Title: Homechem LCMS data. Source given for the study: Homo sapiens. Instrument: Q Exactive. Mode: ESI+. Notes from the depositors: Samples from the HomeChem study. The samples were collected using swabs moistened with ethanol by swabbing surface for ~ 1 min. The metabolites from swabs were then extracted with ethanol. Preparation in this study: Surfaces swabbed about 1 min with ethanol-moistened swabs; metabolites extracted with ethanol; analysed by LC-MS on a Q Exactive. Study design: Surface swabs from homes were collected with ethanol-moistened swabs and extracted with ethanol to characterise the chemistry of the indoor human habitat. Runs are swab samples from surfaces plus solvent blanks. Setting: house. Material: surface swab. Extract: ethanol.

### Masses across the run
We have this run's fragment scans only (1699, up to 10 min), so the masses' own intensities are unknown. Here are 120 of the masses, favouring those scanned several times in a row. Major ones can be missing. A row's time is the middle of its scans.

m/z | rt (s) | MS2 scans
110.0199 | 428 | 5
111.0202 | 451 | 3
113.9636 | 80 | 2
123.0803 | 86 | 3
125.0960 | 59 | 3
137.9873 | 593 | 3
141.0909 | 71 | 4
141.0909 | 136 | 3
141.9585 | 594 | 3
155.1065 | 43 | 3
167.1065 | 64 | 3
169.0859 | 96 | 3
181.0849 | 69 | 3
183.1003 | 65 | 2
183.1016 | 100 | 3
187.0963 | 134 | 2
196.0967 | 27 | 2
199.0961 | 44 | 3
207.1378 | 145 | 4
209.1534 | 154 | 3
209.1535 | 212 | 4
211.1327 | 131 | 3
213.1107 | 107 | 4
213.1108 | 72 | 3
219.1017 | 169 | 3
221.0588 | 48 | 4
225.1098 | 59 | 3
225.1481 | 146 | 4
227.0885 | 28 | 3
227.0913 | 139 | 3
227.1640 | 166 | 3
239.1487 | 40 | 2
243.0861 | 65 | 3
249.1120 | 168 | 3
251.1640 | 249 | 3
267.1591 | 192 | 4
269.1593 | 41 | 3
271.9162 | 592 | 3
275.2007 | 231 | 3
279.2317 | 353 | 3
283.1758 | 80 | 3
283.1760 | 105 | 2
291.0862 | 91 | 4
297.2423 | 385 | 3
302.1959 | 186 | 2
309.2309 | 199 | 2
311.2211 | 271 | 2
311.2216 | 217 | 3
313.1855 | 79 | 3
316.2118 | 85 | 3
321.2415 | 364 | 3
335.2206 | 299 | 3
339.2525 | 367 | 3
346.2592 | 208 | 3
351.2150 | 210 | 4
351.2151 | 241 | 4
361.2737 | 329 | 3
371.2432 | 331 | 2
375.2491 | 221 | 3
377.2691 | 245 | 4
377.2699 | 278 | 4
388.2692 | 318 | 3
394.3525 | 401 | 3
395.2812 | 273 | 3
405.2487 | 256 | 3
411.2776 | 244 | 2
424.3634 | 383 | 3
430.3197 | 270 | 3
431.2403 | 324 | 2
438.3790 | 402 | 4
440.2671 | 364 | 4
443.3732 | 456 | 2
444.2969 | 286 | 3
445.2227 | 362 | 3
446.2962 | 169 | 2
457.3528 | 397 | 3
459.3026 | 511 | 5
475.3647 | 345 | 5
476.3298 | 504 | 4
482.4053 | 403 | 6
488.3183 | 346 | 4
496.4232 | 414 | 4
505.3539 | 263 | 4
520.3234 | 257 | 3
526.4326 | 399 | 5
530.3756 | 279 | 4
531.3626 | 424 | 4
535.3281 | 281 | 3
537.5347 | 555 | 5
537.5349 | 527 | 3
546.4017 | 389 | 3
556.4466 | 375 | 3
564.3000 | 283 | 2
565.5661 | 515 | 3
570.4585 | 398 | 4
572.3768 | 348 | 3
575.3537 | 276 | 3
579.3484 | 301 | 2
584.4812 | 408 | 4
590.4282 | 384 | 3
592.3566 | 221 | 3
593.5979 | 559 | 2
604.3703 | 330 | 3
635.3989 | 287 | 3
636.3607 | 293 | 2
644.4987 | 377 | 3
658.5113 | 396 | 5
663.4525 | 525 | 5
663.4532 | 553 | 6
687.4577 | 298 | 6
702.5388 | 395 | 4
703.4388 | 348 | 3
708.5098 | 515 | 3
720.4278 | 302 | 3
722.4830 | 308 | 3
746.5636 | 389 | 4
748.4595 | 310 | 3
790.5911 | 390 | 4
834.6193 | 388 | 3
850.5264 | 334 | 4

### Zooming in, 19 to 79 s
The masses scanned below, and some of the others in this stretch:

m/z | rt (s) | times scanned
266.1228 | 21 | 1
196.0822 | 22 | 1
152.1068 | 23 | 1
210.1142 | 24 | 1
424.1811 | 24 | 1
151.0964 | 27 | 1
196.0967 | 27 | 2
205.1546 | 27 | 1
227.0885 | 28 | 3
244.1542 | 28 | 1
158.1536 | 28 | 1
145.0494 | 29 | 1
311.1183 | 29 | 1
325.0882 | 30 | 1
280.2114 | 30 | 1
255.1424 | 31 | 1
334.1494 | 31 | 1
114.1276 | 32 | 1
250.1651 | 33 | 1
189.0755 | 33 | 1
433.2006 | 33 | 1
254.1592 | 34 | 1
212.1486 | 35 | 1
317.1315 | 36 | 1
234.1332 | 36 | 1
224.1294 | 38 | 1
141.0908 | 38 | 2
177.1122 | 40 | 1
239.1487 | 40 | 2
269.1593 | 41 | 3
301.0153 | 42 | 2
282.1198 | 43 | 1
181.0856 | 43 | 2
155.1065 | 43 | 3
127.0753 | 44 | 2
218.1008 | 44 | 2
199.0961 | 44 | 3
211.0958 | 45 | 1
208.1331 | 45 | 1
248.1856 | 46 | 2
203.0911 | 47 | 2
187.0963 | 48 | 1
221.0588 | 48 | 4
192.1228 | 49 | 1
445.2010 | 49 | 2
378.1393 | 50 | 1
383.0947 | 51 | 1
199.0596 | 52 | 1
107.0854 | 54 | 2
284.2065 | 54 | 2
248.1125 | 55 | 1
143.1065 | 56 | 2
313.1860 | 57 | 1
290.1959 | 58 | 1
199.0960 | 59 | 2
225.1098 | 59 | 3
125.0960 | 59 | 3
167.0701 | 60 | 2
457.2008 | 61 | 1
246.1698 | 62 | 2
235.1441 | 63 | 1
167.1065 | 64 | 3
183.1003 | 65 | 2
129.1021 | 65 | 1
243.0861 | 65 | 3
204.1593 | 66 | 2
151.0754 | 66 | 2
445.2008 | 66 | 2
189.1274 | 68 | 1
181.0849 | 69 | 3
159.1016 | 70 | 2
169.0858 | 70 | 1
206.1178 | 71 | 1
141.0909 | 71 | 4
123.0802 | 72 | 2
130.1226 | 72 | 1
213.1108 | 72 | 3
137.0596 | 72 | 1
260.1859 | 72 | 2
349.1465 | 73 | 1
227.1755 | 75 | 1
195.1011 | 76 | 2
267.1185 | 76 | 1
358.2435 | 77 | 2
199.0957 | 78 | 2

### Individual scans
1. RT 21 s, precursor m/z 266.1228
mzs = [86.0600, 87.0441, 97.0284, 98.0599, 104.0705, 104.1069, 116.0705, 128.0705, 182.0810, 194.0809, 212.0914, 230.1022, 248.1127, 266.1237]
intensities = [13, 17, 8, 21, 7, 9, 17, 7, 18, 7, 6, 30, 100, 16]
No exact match. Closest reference: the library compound, O=CC(NCC(O)C(O)CO)C(O)C(O)C(O)CO ([M+H]+ 284.1340), shifted by -18.0106 (-H2O). Ion formula C10H20NO7+. The formula is firmer than the structure.
Assigned peaks: 86.0600 C4H8NO+ (C6H12O6 lost) | 87.0441 C4H7O2+ (C6H13NO5 lost) | 97.0284 C5H5O2+ | 98.0599 C5H8NO+ (C5H12O6 lost) | 104.0705 C4H10NO2+ (C6H10O5 lost) | 116.0705 C5H10NO2+ (C5H10O5 lost) | 128.0705 C6H10NO2+ (C4H10O5 lost) | 182.0810 C9H12NO3+ | 194.0809 C10H12NO3+ | 212.0914 C10H14NO4+ (3 H2O lost) | 230.1022 C10H16NO5+ (2 H2O lost) | 248.1127 C10H18NO6+ (H2O lost) | 266.1237 C10H20NO7+ precursor

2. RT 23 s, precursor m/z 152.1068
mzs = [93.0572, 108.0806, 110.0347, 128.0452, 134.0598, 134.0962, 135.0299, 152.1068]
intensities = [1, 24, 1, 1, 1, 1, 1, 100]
Ion formula C9H14NO+; adduct and structure open. (p = 1.00).
Assigned peaks: 108.0806 C7H10N+ (C2H4O lost) | 134.0962 C9H12N+ (H2O lost) | 152.1068 C9H14NO+ precursor

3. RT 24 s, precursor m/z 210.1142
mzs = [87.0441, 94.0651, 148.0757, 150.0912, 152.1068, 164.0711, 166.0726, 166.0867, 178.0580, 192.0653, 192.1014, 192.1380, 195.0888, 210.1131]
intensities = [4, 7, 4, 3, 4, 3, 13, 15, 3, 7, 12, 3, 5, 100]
Ion formula C11H16NO3+; adduct and structure open. (p = 0.92).
Assigned peaks: 87.0441 C4H7O2+ (C7H9NO lost) | 94.0651 C6H8N+ (C5H8O3 lost) | 148.0757 C9H10NO+ (C2H6O2 lost) | 150.0912 C9H12NO+ (C2H4O2 lost) | 152.1068 C9H14NO+ (C2H2O2 lost) | 164.0711 C9H10NO2+ (C2H6O lost) | 166.0867 C9H12NO2+ (C2H4O lost) | 192.1014 C11H14NO2+ (H2O lost) | 195.0888 C10H13NO3+• | 210.1131 C11H16NO3+ precursor

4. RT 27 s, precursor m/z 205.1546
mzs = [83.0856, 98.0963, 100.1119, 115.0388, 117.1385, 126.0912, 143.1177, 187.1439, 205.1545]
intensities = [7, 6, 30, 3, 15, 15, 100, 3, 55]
Ion formula C9H21N2O3+; adduct and structure open. (p = 1.00). Likely class: Carboxylic acids and derivatives.
Assigned peaks: 83.0856 C6H11+ (C3H10N2O3 lost) | 98.0963 C6H12N+ (C3H9NO3 lost) | 100.1119 C6H14N+ (C3H7NO3 lost) | 117.1385 C6H17N2+ (C3H4O3 lost) | 126.0912 C7H12NO+ | 143.1177 C7H15N2O+ (C2H6O2 lost) | 205.1545 C9H21N2O3+ precursor

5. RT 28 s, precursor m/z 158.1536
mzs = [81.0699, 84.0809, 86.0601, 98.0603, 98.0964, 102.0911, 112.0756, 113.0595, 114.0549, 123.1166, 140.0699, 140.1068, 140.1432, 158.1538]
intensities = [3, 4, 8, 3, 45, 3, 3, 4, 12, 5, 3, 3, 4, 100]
C9H20NO+; most likely C9H19NO as [M+H]+. No structure assigned. (p = 0.93).
Assigned peaks: 81.0699 C6H9+ | 84.0809 C5H10N+ (C4H10O lost) | 86.0601 C4H8NO+ (C5H12 lost) | 98.0964 C6H12N+ (C3H8O lost) | 102.0911 C5H12NO+ (C4H8 lost) | 123.1166 C9H15+ (H2O + NH3 lost) | 140.1432 C9H18N+ (H2O lost) | 158.1538 C9H20NO+ precursor

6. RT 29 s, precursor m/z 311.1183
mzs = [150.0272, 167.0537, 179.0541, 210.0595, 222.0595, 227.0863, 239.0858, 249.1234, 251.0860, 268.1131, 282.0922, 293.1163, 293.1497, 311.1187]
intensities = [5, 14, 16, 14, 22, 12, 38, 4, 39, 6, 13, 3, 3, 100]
Tentative composition C8H16N8NaO4+. (p = 0.59).
Assigned peaks: 150.0272 C4H5N3NaO2+ (C4H11N5O2 lost) | 167.0537 C4H8N4NaO2+ (C4H8N4O2 lost) | 179.0541 C5H8N4NaO2+ (C3H8N4O2 lost) | 210.0595 C5H9N5NaO3+ (C3H7N3O lost) | 222.0595 C6H9N5NaO3+ (C2H7N3O lost) | 239.0858 C6H12N6NaO3+ (C2H4N2O lost) | 251.0860 C7H12N6NaO3+ (CH4N2O lost) | 268.1131 C7H15N7NaO3+ (HNCO lost) | 282.0922 C7H13N7NaO4+ (CH3N lost) | 311.1187 C8H16N8NaO4+ precursor
Candidates for C8H16N8O4 [M+Na]+, with the chance of each: O=C1NCNC(=O)NCNC(=O)NCNC(=O)NCN1 (in silico): 17% | something else: 83%

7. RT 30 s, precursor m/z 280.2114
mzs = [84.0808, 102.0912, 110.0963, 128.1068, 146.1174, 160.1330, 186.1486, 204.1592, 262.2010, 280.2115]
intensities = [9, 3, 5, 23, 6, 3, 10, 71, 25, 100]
C13H30NO5+; most likely C13H29NO5 as [M+H]+. No structure assigned. (p = 0.92).
Assigned peaks: 84.0808 C5H10N+ | 110.0963 C7H12N+ | 128.1068 C7H14NO+ | 146.1174 C7H16NO2+ (C6H14O3 lost) | 186.1486 C10H20NO2+ | 204.1592 C10H22NO3+ (C3H8O2 lost) | 262.2010 C13H28NO4+ (H2O lost) | 280.2115 C13H30NO5+ precursor

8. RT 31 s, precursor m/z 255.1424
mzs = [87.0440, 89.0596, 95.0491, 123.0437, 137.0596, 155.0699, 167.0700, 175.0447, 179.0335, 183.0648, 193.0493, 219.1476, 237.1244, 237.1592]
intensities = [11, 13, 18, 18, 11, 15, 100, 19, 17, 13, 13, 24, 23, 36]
By mass alone: 95.0491 C6H7O+, 89.0596 C4H9O2+, 87.0440 C4H7O2+.

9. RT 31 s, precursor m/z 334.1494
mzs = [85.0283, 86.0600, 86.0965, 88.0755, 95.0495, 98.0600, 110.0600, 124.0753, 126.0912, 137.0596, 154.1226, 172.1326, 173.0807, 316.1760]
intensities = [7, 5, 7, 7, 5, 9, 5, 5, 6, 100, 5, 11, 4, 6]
Ion formula C14H24NO8+; adduct and structure open. (p = 0.98).
Assigned peaks: 85.0283 C4H5O2+ | 86.0600 C4H8NO+ | 86.0965 C5H12N+ | 88.0755 C4H10NO+ | 95.0495 C6H7O+ | 98.0600 C5H8NO+ | 110.0600 C6H8NO+ | 124.0753 C7H10NO+ | 126.0912 C7H12NO+ | 137.0596 C8H9O2+ (C6H15NO6 lost) | 154.1226 C9H16NO+ (C5H8O7 lost) | 172.1326 C9H18NO2+ (C5H6O6 lost) | 173.0807 C8H13O4+ (C6H11NO4 lost)

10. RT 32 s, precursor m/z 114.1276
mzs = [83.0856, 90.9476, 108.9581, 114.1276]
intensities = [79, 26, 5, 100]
Ion formula C7H16N+; adduct and structure open. (p = 1.00). Likely class: Organonitrogen compounds.
Assigned peaks: 83.0856 C6H11+ (CH5N lost) | 114.1276 C7H16N+ precursor

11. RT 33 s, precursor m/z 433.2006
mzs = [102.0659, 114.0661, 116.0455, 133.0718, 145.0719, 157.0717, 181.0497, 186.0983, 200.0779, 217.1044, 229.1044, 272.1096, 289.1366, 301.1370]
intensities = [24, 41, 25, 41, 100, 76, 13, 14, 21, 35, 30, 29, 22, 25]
By mass alone: 114.0661 C4H8N3O+, 102.0659 C3H8N3O+.

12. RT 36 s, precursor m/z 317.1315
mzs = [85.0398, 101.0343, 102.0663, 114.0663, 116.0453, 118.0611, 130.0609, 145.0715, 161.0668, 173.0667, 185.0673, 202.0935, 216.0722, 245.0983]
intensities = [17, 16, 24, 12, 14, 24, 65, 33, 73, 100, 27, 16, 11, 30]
By mass alone: 101.0343 C3H5N2O2+, 85.0398 C3H5N2O+.

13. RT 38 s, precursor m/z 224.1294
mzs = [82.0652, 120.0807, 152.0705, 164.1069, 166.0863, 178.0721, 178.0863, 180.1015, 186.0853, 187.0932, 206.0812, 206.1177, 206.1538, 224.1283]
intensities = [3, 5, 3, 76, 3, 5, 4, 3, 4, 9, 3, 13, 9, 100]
Ion formula C12H18NO3+; adduct and structure open. (p = 0.91).
Assigned peaks: 82.0652 C5H8N+ (C7H10O3 lost) | 120.0807 C8H10N+ (C4H8O3 lost) | 164.1069 C10H14NO+ (C2H4O2 lost) | 166.0863 C9H12NO2+ (C3H6O lost) | 178.0863 C10H12NO2+ (C2H6O lost) | 180.1015 C10H14NO2+ (C2H4O lost) | 206.1177 C12H16NO2+ (H2O lost) | 224.1283 C12H18NO3+ precursor

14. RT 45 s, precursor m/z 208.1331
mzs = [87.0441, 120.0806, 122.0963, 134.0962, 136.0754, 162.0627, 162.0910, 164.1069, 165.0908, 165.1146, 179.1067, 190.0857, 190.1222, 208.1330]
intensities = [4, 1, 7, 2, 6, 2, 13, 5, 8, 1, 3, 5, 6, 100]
Ion formula C12H18NO2+; adduct and structure open. A better scan would help confirm this. (p = 0.97).
Assigned peaks: 87.0441 C4H7O2+ (C8H11N lost) | 120.0806 C8H10N+ (C4H8O2 lost) | 122.0963 C8H12N+ (C4H6O2 lost) | 134.0962 C9H12N+ (C3H6O2 lost) | 136.0754 C8H10NO+ (C4H8O lost) | 162.0910 C10H12NO+ (C2H6O lost) | 164.1069 C10H14NO+ (C2H4O lost) | 165.0908 C10H13O2+ (C2H5N lost) | 179.1067 C11H15O2+ (CH3N lost) | 190.1222 C12H16NO+ (H2O lost) | 208.1330 C12H18NO2+ precursor

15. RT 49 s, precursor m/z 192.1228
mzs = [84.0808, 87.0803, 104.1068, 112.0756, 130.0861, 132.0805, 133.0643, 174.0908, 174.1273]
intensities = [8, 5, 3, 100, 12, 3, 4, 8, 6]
Ion formula C8H18NO4+; adduct and structure open. (p = 0.95).
Assigned peaks: 84.0808 C5H10N+ (C3H8O4 lost) | 87.0803 C5H11O+ (C3H7NO3 lost) | 112.0756 C6H10NO+ | 130.0861 C6H12NO2+ (C2H6O2 lost)
Candidates for C8H17NO4 [M+H]+, with the chance of each: 4-[2-(2-hydroxyethoxy)ethylamino]butanoic acid, O=C(O)CCCNCCOCCO: 17% | something else: 83%

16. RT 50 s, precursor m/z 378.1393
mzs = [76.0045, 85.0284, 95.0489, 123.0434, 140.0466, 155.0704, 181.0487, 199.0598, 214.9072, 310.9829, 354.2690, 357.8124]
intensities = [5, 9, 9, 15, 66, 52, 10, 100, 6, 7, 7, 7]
[M+NH4]+ of C15H20O10: Glucosyringic acid, COc1cc(C(=O)O)cc(OC)c1OC1OC(CO)C(O)C(O)C1O, or an isomer much like it. (p = 0.92). Likely class: Tannins.
Assigned peaks: 85.0284 C4H5O2+ | 95.0489 C6H7O+ | 123.0434 C7H7O2+ | 140.0466 C7H8O3+• | 155.0704 C8H11O3+ | 181.0487 C9H9O4+ (C6H15NO6 lost) | 199.0598 C9H11O5+ (C6H13NO5 lost)
Candidates for C15H20O10 [M+NH4]+, with the chance of each: Glucosyringic acid, COc1cc(C(=O)O)cc(OC)c1OC1OC(CO)C(O)C(O)C1O: 39% | Benzoic acid + 1O, 2MeO, O-Hex, COc1cc(C(=O)OC2OC(CO)C(O)C(O)C2O)cc(OC)c1O: 12% | something else: 49%

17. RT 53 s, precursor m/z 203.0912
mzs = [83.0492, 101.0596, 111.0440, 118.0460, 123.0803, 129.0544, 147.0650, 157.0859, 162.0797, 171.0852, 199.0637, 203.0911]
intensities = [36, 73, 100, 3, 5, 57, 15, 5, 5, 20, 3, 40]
C9H15O5+; most likely C9H14O5 as [M+H]+. No structure assigned. (p = 0.71).
Assigned peaks: 83.0492 C5H7O+ (C4H8O4 lost) | 101.0596 C5H9O2+ (C4H6O3 lost) | 111.0440 C6H7O2+ (C3H8O3 lost) | 123.0803 C8H11O+ (CH4O4 lost) | 129.0544 C6H9O3+ (C3H6O2 lost) | 147.0650 C6H11O4+ (C3H4O lost) | 157.0859 C8H13O3+ (CH2O2 lost) | 203.0911 C9H15O5+ precursor
Candidates, with the chance of each: 6-(2,3-dihydroxypropoxy)-6-oxohexanoic acid, O=C(O)CCCCC(=O)OCC(O)CO as [M+H-H2O]+: 9% | 6-(oxiran-2-ylmethoxy)-6-oxohexanoic acid, O=C(O)CCCCC(=O)OCC1CO1 as [M+H]+: 3% | O=C1CCCCC(=O)OCC(O)CO1 as [M+H]+ (in silico): 3% | something else: 85%

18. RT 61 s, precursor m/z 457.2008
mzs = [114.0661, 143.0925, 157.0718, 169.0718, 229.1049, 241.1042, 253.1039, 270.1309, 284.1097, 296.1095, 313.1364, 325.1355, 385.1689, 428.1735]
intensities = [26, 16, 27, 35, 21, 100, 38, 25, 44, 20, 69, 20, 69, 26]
By mass alone: 143.0925 C5H11N4O+, 114.0661 C4H8N3O+. Tentative formulas, best first: C22H29N6O3S+ 0.14.

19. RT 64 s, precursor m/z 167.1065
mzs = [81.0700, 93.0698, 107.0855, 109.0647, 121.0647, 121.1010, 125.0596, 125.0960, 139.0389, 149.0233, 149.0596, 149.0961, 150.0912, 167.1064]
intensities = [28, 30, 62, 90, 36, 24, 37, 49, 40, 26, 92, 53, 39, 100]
Ion formula C10H15O2+; adduct and structure open. (p = 1.00).
Assigned peaks: 81.0700 C6H9+ (C4H6O2 lost) | 93.0698 C7H9+ (C3H6O2 lost) | 107.0855 C8H11+ (C2H4O2 lost) | 109.0647 C7H9O+ (C3H6O lost) | 121.0647 C8H9O+ (C2H6O lost) | 121.1010 C9H13+ (CH2O2 lost) | 125.0596 C7H9O2+ (C3H6 lost) | 125.0960 C8H13O+ (C2H2O lost) | 149.0961 C10H13O+ (H2O lost) | 167.1064 C10H15O2+ precursor

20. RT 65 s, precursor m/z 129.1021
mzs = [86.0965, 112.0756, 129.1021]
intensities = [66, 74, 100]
C6H13N2O+; most likely C6H12N2O as [M+H]+. No structure assigned. (p = 0.95).
Assigned peaks: 86.0965 C5H12N+ (HNCO lost) | 112.0756 C6H10NO+ (NH3 lost) | 129.1021 C6H13N2O+ precursor
Candidates for C6H12N2O [M+H]+, with the chance of each: piperidine-1-carboxamide, NC(=O)N1CCCCC1: 45% | 4-methyl-1,3-diazepan-2-one, CC1CCCNC(=O)N1: 6% | 1,3-diazocan-2-one, O=C1NCCCCCN1: 3% | something else: 46%

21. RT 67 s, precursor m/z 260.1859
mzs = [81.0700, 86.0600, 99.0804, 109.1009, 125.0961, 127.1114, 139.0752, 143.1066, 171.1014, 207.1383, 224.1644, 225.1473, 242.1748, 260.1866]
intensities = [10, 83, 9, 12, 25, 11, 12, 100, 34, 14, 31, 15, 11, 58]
Ion formula C13H26NO4+; adduct and structure open. (p = 0.99).
Assigned peaks: 81.0700 C6H9+ (C7H17NO4 lost) | 86.0600 C4H8NO+ (C9H18O3 lost) | 99.0804 C6H11O+ (C7H15NO3 lost) | 109.1009 C8H13+ (C5H13NO4 lost) | 125.0961 C8H13O+ (C5H13NO3 lost) | 127.1114 C8H15O+ (C5H11NO3 lost) | 139.0752 C8H11O2+ | 143.1066 C8H15O2+ (C5H11NO2 lost) | 171.1014 C9H15O3+ (C4H11NO lost) | 207.1383 C13H19O2+ (2 H2O + NH3 lost) | 224.1644 C13H22NO2+ (2 H2O lost) | 225.1473 C13H21O3+ (H2O + NH3 lost) | 242.1748 C13H24NO3+ (H2O lost) | 260.1866 C13H26NO4+ precursor

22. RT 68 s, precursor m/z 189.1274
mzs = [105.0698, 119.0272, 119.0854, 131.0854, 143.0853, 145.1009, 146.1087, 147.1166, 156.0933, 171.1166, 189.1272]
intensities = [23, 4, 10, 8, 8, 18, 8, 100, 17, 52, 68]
Ion formula C13H17O+; adduct and structure open. (p = 1.00).
Assigned peaks: 105.0698 C8H9+ (C5H8O lost) | 119.0854 C9H11+ (C4H6O lost) | 131.0854 C10H11+ (C3H6O lost) | 143.0853 C11H11+ (C2H6O lost) | 145.1009 C11H13+ (C2H4O lost) | 147.1166 C11H15+ (C2H2O lost) | 156.0933 C12H12+• | 171.1166 C13H15+ (H2O lost) | 189.1272 C13H17O+ precursor

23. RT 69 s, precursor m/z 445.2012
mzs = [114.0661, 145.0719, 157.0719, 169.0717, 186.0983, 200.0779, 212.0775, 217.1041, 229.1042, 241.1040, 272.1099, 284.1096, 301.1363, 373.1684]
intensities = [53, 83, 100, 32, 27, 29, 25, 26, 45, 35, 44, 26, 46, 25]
By mass alone: 114.0661 C4H8N3O+. Tentative formulas, best first: C21H29N6O3S+ 0.25.

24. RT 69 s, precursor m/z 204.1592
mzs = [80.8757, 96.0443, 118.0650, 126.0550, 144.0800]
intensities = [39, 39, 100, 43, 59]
Tentative composition C10H22NO3+. A better scan would help confirm this.

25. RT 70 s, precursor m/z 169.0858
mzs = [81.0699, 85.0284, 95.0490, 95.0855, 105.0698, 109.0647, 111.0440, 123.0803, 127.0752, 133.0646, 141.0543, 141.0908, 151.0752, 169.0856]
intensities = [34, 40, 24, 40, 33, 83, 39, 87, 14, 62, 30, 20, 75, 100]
Ion formula C9H13O3+; adduct and structure open. (p = 1.00).
Assigned peaks: 81.0699 C6H9+ (C3H4O3 lost) | 85.0284 C4H5O2+ (C5H8O lost) | 95.0490 C6H7O+ (C3H6O2 lost) | 95.0855 C7H11+ (C2H2O3 lost) | 105.0698 C8H9+ (CH2O2 + H2O lost) | 109.0647 C7H9O+ (C2H4O2 lost) | 111.0440 C6H7O2+ (C3H6O lost) | 123.0803 C8H11O+ (CH2O2 lost) | 127.0752 C7H11O2+ (C2H2O lost) | 133.0646 C9H9O+ (2 H2O lost) | 141.0543 C7H9O3+ (C2H4 lost) | 141.0908 C8H13O2+ (CO lost) | 151.0752 C9H11O2+ (H2O lost) | 169.0856 C9H13O3+ precursor

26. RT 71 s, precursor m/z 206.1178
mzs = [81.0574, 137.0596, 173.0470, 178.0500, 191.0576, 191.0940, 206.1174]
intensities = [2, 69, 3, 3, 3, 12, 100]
Ion formula C12H16NO2+; adduct and structure open. (p = 0.97).
Assigned peaks: 137.0596 C8H9O2+ (C4H7N lost) | 191.0940 C11H13NO2+• | 206.1174 C12H16NO2+ precursor

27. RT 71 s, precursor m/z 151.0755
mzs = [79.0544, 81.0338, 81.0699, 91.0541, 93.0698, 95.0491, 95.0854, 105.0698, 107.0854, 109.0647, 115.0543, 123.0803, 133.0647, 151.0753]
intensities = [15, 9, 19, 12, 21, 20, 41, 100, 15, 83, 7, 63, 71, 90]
Ion formula C9H11O2+; adduct and structure open. (p = 1.00).
Assigned peaks: 79.0544 C6H7+ (C3H4O2 lost) | 81.0338 C5H5O+ (C4H6O lost) | 81.0699 C6H9+ (C3H2O2 lost) | 91.0541 C7H7+ (C2H4O2 lost) | 93.0698 C7H9+ (C2H2O2 lost) | 95.0491 C6H7O+ (C3H4O lost) | 95.0854 C7H11+ (C2O2 lost) | 105.0698 C8H9+ (CH2O2 lost) | 107.0854 C8H11+ (CO2 lost) | 109.0647 C7H9O+ (C2H2O lost) | 115.0543 C9H7+ (2 H2O lost) | 123.0803 C8H11O+ (CO lost) | 133.0647 C9H9O+ (H2O lost) | 151.0753 C9H11O2+ precursor

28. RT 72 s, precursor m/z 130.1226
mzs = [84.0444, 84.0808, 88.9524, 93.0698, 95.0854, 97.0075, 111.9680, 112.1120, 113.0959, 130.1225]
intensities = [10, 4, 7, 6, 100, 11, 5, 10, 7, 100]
Ion formula C7H16NO+; adduct and structure open. (p = 1.00).
Assigned peaks: 84.0808 C5H10N+ (C2H6O lost) | 95.0854 C7H11+ (H2O + NH3 lost) | 112.1120 C7H14N+ (H2O lost) | 113.0959 C7H13O+ (NH3 lost) | 130.1225 C7H16NO+ precursor

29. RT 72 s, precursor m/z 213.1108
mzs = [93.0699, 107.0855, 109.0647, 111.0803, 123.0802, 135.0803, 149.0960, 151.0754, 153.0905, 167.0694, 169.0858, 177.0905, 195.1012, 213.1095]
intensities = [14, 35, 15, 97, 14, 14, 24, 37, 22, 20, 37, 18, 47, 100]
Losses from the precursor: H2O to 195.1012, 2 H2O to 177.0905, C2H6O to 167.0694, C2H4O2 to 153.0905. By mass alone: 149.0960 C10H13O+, 135.0803 C9H11O+, 123.0802 C8H11O+, 111.0803 C7H11O+, 109.0647 C7H9O+, 107.0855 C8H11+, 93.0699 C7H9+.

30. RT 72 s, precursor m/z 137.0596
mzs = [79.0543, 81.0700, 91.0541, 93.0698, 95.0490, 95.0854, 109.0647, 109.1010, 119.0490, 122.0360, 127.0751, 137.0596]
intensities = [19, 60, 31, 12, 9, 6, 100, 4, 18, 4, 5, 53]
Ion formula C8H9O2+; adduct and structure open. (p = 1.00).
Assigned peaks: 79.0543 C6H7+ (C2H2O2 lost) | 81.0700 C6H9+ (C2O2 lost) | 91.0541 C7H7+ (CH2O2 lost) | 93.0698 C7H9+ (CO2 lost) | 95.0490 C6H7O+ (C2H2O lost) | 109.0647 C7H9O+ (CO lost) | 119.0490 C8H7O+ (H2O lost) | 137.0596 C8H9O2+ precursor

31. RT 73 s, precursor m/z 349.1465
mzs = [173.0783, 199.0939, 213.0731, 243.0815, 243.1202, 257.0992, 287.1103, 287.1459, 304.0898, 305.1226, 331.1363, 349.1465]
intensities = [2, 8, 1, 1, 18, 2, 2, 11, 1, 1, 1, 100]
C13H26NaO9+; most likely C13H26O9 as [M+Na]+. No structure assigned. (p = 0.96).
Assigned peaks: 173.0783 C6H14NaO4+ (C7H12O5 lost) | 199.0939 C8H16NaO4+ (C5H10O5 lost) | 213.0731 C8H14NaO5+ (C5H12O4 lost) | 243.1202 C10H20NaO5+ (C3H6O4 lost) | 257.0992 C10H18NaO6+ (C3H8O3 lost) | 287.1103 C11H20NaO7+ (C2H6O2 lost) | 287.1459 C12H24NaO6+ (CH2O3 lost) | 331.1363 C13H24NaO8+ (H2O lost) | 349.1465 C13H26NaO9+ precursor
Candidates for C13H26O9 [M+Na]+, with the chance of each: O=C(O)OCCOCCOCCOCCOCCOCCO: 16% | something else: 84%

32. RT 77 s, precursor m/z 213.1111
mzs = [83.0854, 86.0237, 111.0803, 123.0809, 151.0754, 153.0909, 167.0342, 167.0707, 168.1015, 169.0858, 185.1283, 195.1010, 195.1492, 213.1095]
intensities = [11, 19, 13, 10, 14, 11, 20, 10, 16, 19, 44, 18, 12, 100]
Losses from the precursor: H2O to 195.1010, C2H4O2 to 153.0909. By mass alone: 167.0707 C9H11O3+, 123.0809 C8H11O+, 111.0803 C7H11O+, 83.0854 C6H11+.

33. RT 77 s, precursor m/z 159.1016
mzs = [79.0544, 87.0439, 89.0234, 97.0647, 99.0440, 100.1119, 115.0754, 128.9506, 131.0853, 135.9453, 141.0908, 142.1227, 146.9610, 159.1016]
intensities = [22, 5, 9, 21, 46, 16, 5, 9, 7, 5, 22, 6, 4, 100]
C8H15O3+; most likely C8H14O3 as [M+H]+. No structure assigned. (p = 0.89).
Assigned peaks: 79.0544 C6H7+ | 87.0439 C4H7O2+ (C4H8O lost) | 89.0234 C3H5O3+ (C5H10 lost) | 97.0647 C6H9O+ (C2H6O2 lost) | 99.0440 C5H7O2+ (C3H8O lost) | 115.0754 C6H11O2+ (C2H4O lost) | 141.0908 C8H13O2+ (H2O lost) | 159.1016 C8H15O3+ precursor

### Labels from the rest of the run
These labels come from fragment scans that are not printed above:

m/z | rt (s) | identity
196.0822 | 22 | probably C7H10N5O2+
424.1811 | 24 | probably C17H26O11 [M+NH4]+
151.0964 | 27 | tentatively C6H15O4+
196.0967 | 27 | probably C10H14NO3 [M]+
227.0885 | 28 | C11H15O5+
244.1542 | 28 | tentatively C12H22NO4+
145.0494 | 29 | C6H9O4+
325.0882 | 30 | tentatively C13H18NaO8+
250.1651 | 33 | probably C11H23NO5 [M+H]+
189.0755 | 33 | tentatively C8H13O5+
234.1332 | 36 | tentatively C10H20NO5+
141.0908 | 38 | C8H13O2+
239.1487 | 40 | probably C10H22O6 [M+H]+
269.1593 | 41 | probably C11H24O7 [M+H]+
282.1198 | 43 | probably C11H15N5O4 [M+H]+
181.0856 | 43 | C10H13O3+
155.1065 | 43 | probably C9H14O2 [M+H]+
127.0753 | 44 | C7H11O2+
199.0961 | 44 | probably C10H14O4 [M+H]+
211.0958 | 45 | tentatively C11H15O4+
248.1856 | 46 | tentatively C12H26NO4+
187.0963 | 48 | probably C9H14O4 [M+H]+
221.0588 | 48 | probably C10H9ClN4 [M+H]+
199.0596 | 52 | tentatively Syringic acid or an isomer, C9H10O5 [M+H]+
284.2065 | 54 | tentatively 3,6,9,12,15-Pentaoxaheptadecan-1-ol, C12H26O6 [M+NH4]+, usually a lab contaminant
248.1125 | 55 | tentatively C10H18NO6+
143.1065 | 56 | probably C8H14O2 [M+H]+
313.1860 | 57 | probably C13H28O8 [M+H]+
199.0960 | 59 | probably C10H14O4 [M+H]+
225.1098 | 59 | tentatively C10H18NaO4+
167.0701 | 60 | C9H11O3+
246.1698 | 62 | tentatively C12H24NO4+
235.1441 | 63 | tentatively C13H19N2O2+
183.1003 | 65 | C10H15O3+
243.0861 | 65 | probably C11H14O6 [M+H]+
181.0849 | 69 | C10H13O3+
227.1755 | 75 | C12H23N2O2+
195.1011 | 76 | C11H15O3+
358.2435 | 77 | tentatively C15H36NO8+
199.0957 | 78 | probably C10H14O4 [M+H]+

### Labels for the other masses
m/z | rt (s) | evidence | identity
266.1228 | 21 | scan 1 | C10H20NO7+
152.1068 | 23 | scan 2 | C9H14NO+
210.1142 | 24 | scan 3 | C11H16NO3+
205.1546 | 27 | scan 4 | C9H21N2O3+
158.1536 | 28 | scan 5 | probably C9H19NO [M+H]+
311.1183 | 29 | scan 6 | tentatively C8H16N8NaO4+
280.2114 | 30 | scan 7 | probably C13H29NO5 [M+H]+
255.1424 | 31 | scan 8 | not assigned
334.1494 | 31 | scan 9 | C14H24NO8+
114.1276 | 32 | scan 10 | C7H16N+
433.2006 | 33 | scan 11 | not assigned
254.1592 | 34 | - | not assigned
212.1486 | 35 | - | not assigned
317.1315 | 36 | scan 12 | not assigned
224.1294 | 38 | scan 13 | C12H18NO3+
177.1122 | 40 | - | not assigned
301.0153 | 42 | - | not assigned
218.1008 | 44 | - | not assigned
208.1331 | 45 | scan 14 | probably C12H18NO2+
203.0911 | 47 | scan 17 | probably C9H14O5 [M+H]+
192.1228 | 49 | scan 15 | C8H18NO4+
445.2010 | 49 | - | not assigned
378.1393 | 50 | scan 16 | Glucosyringic acid or an isomer, C15H20O10 [M+NH4]+
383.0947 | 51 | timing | probably [M+Na]+ of the molecule that gives 378.1393 (Glucosyringic acid or an isomer)
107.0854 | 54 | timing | probably [M+H-2H2O]+ of the molecule that gives 143.1065 (C8H14O2)
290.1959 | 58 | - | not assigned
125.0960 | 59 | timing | probably [M+H-H2O]+ of the molecule that gives 143.1065 (C8H14O2)
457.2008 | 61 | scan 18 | not assigned
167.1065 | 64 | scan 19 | C10H15O2+
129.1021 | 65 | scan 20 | probably C6H12N2O [M+H]+
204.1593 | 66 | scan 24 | tentatively C10H22NO3+
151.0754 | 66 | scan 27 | C9H11O2+
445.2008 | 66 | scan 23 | not assigned
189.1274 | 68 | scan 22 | C13H17O+
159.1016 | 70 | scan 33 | probably C8H14O3 [M+H]+
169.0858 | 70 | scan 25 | C9H13O3+
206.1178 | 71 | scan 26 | C12H16NO2+
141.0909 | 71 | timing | probably [M+H-H2O]+ of the molecule that gives 159.1016 (C8H14O3)
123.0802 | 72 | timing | probably [M+H-2H2O]+ of the molecule that gives 159.1016 (C8H14O3)
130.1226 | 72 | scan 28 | C7H16NO+
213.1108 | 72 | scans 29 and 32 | not assigned
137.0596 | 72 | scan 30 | C8H9O2+
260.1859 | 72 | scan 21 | C13H26NO4+
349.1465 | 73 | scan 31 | probably C13H26O9 [M+Na]+
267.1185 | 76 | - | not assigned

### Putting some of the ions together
- At 50 s, 2 masses probably come from one molecule, Glucosyringic acid or an isomer (C15H20O10): 378.1393 [M+NH4]+ and 383.0947 [M+Na]+.
- At 56 s, 3 masses probably come from one molecule, C8H14O2: 143.1065 [M+H]+, 125.0960 [M+H-H2O]+ and 107.0854 [M+H-2H2O]+.
- At 70 s, 3 masses probably come from one molecule, C8H14O3: 159.1016 [M+H]+, 141.0909 [M+H-H2O]+ and 123.0802 [M+H-2H2O]+.